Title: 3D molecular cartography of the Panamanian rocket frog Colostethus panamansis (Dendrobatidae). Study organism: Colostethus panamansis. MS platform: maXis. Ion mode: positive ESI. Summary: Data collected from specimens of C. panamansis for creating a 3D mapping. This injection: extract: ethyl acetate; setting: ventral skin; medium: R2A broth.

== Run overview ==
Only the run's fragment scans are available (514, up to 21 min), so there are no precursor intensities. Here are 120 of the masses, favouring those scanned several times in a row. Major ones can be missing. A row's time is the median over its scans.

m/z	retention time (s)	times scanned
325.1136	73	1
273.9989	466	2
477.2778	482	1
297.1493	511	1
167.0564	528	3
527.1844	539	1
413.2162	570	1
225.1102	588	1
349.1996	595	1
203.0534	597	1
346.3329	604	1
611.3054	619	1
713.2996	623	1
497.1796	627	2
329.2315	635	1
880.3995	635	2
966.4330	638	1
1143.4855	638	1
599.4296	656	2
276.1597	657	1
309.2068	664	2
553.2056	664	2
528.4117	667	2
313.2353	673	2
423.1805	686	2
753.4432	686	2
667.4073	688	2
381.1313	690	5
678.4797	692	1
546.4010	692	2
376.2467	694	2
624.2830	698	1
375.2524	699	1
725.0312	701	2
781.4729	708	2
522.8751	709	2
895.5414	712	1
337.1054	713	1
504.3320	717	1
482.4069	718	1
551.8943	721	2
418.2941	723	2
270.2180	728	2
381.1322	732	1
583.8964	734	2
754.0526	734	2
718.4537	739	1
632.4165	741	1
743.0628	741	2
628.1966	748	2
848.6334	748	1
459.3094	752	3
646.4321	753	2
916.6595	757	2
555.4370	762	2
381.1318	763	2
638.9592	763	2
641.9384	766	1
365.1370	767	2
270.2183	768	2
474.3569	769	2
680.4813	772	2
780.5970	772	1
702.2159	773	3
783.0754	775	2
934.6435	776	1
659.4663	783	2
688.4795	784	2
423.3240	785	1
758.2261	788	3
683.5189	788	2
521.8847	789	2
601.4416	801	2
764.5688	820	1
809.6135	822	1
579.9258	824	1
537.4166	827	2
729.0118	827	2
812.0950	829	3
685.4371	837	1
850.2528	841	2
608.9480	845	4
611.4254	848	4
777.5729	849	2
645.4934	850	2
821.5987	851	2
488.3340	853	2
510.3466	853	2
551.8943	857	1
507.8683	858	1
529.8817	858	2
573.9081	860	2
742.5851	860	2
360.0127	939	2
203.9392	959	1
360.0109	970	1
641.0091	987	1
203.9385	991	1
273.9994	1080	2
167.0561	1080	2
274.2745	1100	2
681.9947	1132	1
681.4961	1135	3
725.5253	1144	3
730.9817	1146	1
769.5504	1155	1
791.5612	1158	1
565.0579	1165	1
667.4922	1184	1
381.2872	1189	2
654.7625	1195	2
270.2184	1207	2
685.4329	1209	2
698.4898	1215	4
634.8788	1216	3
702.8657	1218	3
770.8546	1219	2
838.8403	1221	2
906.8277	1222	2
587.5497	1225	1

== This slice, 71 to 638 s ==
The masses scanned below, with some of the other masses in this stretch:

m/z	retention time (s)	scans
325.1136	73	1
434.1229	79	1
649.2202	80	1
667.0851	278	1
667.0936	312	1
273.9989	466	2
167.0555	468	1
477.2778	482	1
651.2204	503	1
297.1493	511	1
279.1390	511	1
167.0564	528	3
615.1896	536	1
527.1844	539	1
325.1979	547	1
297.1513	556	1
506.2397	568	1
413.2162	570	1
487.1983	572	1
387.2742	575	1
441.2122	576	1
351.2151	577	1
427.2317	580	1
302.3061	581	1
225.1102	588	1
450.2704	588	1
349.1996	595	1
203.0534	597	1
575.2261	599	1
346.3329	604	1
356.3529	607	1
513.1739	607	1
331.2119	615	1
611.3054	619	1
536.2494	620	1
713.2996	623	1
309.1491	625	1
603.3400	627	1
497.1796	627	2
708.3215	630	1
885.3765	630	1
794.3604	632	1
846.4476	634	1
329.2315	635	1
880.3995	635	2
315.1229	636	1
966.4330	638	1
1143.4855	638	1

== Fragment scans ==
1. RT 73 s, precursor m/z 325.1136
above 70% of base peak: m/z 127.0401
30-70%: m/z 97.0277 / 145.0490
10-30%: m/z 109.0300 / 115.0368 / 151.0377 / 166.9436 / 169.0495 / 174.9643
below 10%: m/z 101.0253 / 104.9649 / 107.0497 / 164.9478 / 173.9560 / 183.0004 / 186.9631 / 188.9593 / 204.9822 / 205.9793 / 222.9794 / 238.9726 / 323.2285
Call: Ion formula C12H21O10+; adduct and structure open.
Annotated peaks:
- m/z 97.0277 C5H5O2+
- m/z 107.0497 C7H7O+
- m/z 109.0300 C6H5O2+
- m/z 127.0401 C6H7O3+
- m/z 145.0490 C6H9O4+
- m/z 151.0377 C8H7O3+
- m/z 169.0495 C8H9O4+

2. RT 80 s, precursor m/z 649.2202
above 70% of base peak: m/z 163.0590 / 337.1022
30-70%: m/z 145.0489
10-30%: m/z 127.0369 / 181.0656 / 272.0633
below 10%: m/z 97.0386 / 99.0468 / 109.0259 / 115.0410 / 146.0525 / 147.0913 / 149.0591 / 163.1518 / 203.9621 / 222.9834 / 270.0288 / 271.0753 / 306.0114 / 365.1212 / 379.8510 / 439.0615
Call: Ion formula C24H41O20+; adduct and structure open.
Annotated peaks:
- m/z 145.0489 C6H9O4+
- m/z 149.0591 C9H9O2+
- m/z 163.0590 C6H11O5+
- m/z 181.0656 C13H9O+
- m/z 271.0753 C19H11O2+
- m/z 439.0615 C11H19O18+

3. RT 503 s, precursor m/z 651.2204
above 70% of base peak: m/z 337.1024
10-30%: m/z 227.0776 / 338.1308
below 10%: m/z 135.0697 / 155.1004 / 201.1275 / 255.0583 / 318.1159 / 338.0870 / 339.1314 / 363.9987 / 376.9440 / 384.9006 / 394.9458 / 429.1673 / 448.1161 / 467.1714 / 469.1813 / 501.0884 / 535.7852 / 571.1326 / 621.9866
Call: [2M+Na]+ of C18H18O5; a weak lead is Diethylene glycol dibenzoate, O=C(OCCOCCOC(=O)c1ccccc1)c1ccccc1 or something close to it. This ion alone may not settle the call.
Annotated peaks:
- m/z 201.1275 C14H17O+
- m/z 227.0776 C7H15O8+

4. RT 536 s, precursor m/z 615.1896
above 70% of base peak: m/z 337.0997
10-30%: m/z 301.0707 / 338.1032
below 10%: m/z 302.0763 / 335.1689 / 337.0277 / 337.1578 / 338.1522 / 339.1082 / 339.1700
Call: Unknown.

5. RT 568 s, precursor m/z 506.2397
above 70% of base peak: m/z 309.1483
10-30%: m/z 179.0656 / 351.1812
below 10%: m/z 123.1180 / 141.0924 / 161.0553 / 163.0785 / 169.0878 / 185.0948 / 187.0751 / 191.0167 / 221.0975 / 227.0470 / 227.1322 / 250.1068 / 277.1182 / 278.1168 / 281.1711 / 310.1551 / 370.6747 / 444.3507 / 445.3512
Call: Likely formula C26H32O9 ([M+NH4]+, ion C26H36NO9+). This scan alone may not settle the call.
Annotated peaks:
- m/z 123.1180 C9H15+
- m/z 141.0924 C8H13O2+
- m/z 185.0948 C13H13O+
- m/z 187.0751 C12H11O2+
- m/z 191.0167 C6H7O7+
- m/z 221.0975 C16H13O+
- m/z 250.1068 C13H16NO4+
- m/z 278.1168 C18H16NO2+
- m/z 309.1483 C20H21O3+
- m/z 351.1812 C19H27O6+

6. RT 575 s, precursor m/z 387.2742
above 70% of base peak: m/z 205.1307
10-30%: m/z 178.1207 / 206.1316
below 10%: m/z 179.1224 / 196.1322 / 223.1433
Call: Ion formula C20H36N4NaO2+; adduct and structure open.
Annotated peaks:
- m/z 205.1307 C10H18N2NaO+

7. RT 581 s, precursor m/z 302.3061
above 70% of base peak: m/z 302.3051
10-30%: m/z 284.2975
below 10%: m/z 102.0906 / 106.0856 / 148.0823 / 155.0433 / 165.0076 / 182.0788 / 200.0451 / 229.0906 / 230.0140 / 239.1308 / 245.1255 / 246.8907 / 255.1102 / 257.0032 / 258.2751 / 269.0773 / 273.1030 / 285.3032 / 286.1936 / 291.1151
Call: Ion formula C18H40NO2+; adduct and structure open.
Annotated peaks:
- m/z 102.0906 C5H12NO+
- m/z 106.0856 C4H12NO2+
- m/z 284.2975 C18H38NO+ loss of H2O
- m/z 302.3051 C18H40NO2+ precursor

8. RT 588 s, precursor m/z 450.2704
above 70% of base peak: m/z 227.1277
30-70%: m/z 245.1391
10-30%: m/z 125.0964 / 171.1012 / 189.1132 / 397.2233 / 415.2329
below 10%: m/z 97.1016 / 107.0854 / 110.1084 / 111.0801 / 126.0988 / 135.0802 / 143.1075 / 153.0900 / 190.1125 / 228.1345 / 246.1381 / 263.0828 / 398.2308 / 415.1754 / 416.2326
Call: Tentative composition C21H40NO9+.
Annotated peaks:
- m/z 97.1016 C7H13+
- m/z 107.0854 C8H11+
- m/z 125.0964 C8H13O+
- m/z 153.0900 C9H13O2+
- m/z 171.1012 C9H15O3+
- m/z 189.1132 C9H17O4+
- m/z 227.1277 C12H19O4+
- m/z 245.1391 C12H21O5+
- m/z 397.2233 C21H33O7+ loss of 2 H2O + NH3
- m/z 415.2329 C21H35O8+ loss of H2O + NH3
- m/z 416.2326 C20H34NO8+

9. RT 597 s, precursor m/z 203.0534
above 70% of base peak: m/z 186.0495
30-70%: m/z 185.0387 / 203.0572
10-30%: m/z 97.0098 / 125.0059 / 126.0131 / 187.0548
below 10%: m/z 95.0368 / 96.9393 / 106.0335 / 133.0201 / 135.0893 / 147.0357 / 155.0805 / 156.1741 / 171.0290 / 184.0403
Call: Likely Diphenylsulfoxide, [O-][S+](c1ccccc1)c1ccccc1 (C12H10OS, [M+H]+). Class: Benzene and substituted derivatives. This scan alone may not settle the call.
Candidates for C12H10OS [M+H]+, with the chance of each:
- Diphenylsulfoxide, [O-][S+](c1ccccc1)c1ccccc1 (0.71)
- other (0.29)
Annotated peaks:
- m/z 97.0098 C5H5S+
- m/z 125.0059 C6H5OS+ (*[S+]([O-])c1ccccc1)

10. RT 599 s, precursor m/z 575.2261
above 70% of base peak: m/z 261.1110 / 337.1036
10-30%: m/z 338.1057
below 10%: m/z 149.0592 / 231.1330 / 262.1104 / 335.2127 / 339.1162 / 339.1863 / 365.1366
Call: Tentative composition C31H36NaO9+.

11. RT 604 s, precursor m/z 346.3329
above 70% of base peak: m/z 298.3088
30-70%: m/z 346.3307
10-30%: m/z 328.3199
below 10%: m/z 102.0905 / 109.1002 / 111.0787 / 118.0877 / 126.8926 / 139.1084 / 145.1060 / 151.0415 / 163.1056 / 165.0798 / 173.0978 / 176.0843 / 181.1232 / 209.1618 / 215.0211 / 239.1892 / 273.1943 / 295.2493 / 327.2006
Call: Tentative composition C20H44NO3+.
Candidates for C20H43NO3 [M+H]+, with the chance of each:
- 1-[hydroxy(2-hydroxyethyl)amino]octadecan-2-ol, CCCCCCCCCCCCCCCCC(O)CN(O)CCO (0.04)
- N,N-bis(2-hydroxyethyl)hexadecan-1-amine oxide, CCCCCCCCCCCCCCCC[N+]([O-])(CCO)CCO (0.03)
- N,N-bis(hydroxymethyl)octadecan-1-amine oxide, CCCCCCCCCCCCCCCCCC[N+]([O-])(CO)CO (0.03)
- other (0.90)
Annotated peaks:
- m/z 102.0905 C5H12NO+
- m/z 109.1002 C8H13+
- m/z 111.0787 C7H11O+
- m/z 118.0877 C5H12NO2+
- m/z 298.3088 C19H40NO+ loss of CH4O2
- m/z 328.3199 C20H42NO2+ loss of H2O
- m/z 346.3307 C20H44NO3+ precursor

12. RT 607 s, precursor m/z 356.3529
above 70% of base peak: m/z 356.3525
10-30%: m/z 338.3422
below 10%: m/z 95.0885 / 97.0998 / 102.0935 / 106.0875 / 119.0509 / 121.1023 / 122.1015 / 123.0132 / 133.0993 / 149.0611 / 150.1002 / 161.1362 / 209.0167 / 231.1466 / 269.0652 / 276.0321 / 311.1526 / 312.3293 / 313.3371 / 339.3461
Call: Ion formula C22H46NO2+; adduct and structure open.
Annotated peaks:
- m/z 97.0998 C7H13+
- m/z 106.0875 C4H12NO2+
- m/z 121.1023 C9H13+
- m/z 133.0993 C10H13+
- m/z 312.3293 C20H42NO+ loss of C2H4O
- m/z 338.3422 C22H44NO+ loss of H2O
- m/z 356.3525 C22H46NO2+ precursor

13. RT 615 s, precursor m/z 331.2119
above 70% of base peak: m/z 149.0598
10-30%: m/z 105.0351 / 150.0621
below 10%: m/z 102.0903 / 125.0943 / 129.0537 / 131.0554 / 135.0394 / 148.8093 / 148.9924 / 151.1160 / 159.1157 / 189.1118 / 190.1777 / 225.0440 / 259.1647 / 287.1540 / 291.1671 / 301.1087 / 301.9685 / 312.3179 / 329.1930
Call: Tentative composition C17H31O6+. This ion alone may not settle the call.
Annotated peaks:
- m/z 105.0351 C7H5O+
- m/z 149.0598 C9H9O2+
- m/z 189.1118 C9H17O4+

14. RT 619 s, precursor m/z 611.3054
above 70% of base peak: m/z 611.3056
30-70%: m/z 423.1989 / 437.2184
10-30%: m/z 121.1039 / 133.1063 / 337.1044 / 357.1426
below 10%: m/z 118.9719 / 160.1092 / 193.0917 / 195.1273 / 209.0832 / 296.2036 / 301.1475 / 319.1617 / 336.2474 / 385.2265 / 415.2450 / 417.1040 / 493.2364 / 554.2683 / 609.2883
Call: Tentative composition C29H48NaO12+.
Annotated peaks:
- m/z 209.0832 C11H13O4+
- m/z 301.1475 C11H25O9+
- m/z 357.1426 C13H25O11+
- m/z 385.2265 C20H33O7+
- m/z 415.2450 C23H36NaO5+
- m/z 493.2364 C24H38NaO9+
- m/z 611.3056 C29H48NaO12+ precursor

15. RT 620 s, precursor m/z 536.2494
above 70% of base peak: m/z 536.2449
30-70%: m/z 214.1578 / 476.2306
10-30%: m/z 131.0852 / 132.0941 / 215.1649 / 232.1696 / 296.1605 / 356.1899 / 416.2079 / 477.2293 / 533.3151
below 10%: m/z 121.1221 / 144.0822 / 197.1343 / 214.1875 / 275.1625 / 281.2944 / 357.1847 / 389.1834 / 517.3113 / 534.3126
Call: Precursor loses C2H4O2 to 476.2306, C6H12O6 to 356.1899.

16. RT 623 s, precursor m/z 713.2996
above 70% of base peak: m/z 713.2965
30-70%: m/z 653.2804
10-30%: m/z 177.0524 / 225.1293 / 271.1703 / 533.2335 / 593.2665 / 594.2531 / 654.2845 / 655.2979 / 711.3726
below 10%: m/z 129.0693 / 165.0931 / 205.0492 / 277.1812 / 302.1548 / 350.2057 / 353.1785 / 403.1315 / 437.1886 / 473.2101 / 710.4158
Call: Precursor loses C2H4O2 to 653.2804, C6H12O6 to 533.2335.

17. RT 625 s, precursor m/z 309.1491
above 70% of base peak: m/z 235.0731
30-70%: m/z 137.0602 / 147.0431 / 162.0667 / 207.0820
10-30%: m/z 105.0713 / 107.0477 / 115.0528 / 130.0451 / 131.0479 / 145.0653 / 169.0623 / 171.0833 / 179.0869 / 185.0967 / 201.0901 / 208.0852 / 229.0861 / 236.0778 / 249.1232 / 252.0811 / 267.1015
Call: Tentative composition C20H21O3+.
Annotated peaks:
- m/z 105.0713 C8H9+
- m/z 107.0477 C7H7O+
- m/z 115.0528 C9H7+
- m/z 131.0479 C9H7O+
- m/z 137.0602 C8H9O2+
- m/z 145.0653 C10H9O+
- m/z 147.0431 C9H7O2+
- m/z 179.0869 C14H11+
- m/z 185.0967 C13H13O+
- m/z 201.0901 C13H13O2+
- m/z 207.0820 C15H11O+
- m/z 229.0861 C14H13O3+ loss of C6H8
- m/z 235.0731 C16H11O2+ loss of C4H10O
- m/z 267.1015 C17H15O3+ loss of C3H6

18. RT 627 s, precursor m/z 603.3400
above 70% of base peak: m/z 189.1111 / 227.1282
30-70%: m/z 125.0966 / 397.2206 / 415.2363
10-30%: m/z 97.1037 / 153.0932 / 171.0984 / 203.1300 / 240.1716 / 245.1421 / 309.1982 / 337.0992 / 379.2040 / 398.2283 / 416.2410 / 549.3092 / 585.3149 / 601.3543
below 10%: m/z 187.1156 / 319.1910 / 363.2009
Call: Tentative composition C30H51O12+.
Annotated peaks:
- m/z 125.0966 C8H13O+
- m/z 189.1111 C9H17O4+
- m/z 203.1300 C10H19O4+
- m/z 227.1282 C12H19O4+
- m/z 319.1910 C19H27O4+
- m/z 363.2009 C17H31O8+
- m/z 397.2206 C21H33O7+
- m/z 415.2363 C21H35O8+
- m/z 549.3092 C30H45O9+ loss of 3 H2O

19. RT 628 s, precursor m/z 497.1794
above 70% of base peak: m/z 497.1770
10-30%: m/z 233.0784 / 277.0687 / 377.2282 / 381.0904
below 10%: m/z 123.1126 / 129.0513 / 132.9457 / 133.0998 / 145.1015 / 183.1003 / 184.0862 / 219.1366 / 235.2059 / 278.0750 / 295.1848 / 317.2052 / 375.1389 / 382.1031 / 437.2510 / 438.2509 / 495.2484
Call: Likely formula C25H30O9 ([M+Na]+, ion C25H30NaO9+). Class: Benzene and substituted derivatives. This scan alone may not settle the call.
Annotated peaks:
- m/z 129.0513 C4H10NaO3+
- m/z 145.1015 C11H13+
- m/z 375.1389 C18H24NaO7+
- m/z 381.0904 C19H18NaO7+
- m/z 497.1770 C25H30NaO9+ precursor

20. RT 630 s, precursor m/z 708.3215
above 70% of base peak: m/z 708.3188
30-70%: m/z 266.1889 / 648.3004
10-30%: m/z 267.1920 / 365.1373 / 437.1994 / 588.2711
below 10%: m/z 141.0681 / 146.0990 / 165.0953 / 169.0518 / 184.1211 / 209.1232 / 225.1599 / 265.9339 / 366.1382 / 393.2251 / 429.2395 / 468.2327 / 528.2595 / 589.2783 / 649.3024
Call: Precursor loses C2H4O2 to 648.3004, C6H12O6 to 528.2595.

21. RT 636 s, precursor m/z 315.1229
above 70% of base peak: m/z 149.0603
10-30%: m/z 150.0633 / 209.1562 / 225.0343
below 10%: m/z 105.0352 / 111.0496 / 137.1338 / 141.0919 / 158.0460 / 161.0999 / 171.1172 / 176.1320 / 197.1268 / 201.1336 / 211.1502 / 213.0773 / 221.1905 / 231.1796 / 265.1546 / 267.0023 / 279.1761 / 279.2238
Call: [M+H]+ of C18H18O5; a weak lead is Diethylene glycol dibenzoate, O=C(OCCOCCOC(=O)c1ccccc1)c1ccccc1 or something close to it.
Candidates for C18H18O5 [M+H]+, with the chance of each:
- Diethylene glycol dibenzoate, O=C(OCCOCCOC(=O)c1ccccc1)c1ccccc1 (0.43)
- other (0.57)
Annotated peaks:
- m/z 105.0352 C7H5O+
- m/z 141.0919 C8H13O2+
- m/z 149.0603 C9H9O2+
- m/z 171.1172 C13H15+
- m/z 213.0773 C10H13O5+

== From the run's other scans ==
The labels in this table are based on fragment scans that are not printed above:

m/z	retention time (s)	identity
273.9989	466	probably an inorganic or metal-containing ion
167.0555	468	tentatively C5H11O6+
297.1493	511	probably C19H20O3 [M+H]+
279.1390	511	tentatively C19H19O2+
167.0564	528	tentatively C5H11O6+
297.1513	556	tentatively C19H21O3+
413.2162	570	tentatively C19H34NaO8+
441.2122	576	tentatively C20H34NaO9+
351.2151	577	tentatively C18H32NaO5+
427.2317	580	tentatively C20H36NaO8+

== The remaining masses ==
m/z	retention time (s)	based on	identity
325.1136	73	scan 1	C12H21O10+
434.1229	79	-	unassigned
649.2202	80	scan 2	C24H41O20+
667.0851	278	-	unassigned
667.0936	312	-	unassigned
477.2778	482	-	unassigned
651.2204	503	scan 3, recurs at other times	tentatively Diethylene glycol dibenzoate or an isomer, C18H18O5 [2M+Na]+, usually a lab contaminant (perhaps background, or a peak's tail)
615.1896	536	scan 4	unassigned
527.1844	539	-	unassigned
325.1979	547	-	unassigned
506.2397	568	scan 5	probably C26H32O9 [M+NH4]+
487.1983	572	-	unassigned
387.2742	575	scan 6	C20H36N4NaO2+
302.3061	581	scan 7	C18H40NO2+
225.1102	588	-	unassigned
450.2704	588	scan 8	tentatively C21H40NO9+
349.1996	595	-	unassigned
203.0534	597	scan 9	likely Diphenylsulfoxide, C12H10OS [M+H]+, usually a lab contaminant
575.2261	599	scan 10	tentatively C31H36NaO9+
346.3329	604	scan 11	tentatively C20H44NO3+
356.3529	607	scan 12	C22H46NO2+
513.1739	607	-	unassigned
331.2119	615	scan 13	tentatively C17H31O6+
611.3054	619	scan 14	tentatively C29H48NaO12+
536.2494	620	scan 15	unassigned
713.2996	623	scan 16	unassigned
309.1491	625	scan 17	tentatively C20H21O3+
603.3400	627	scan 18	tentatively C30H51O12+
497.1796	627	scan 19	probably C25H30O9 [M+Na]+
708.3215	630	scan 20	unassigned
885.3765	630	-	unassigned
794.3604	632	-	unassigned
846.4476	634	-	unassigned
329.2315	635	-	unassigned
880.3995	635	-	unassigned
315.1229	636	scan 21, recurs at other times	tentatively Diethylene glycol dibenzoate or an isomer, C18H18O5 [M+H]+, usually a lab contaminant (perhaps background, or a peak's tail)
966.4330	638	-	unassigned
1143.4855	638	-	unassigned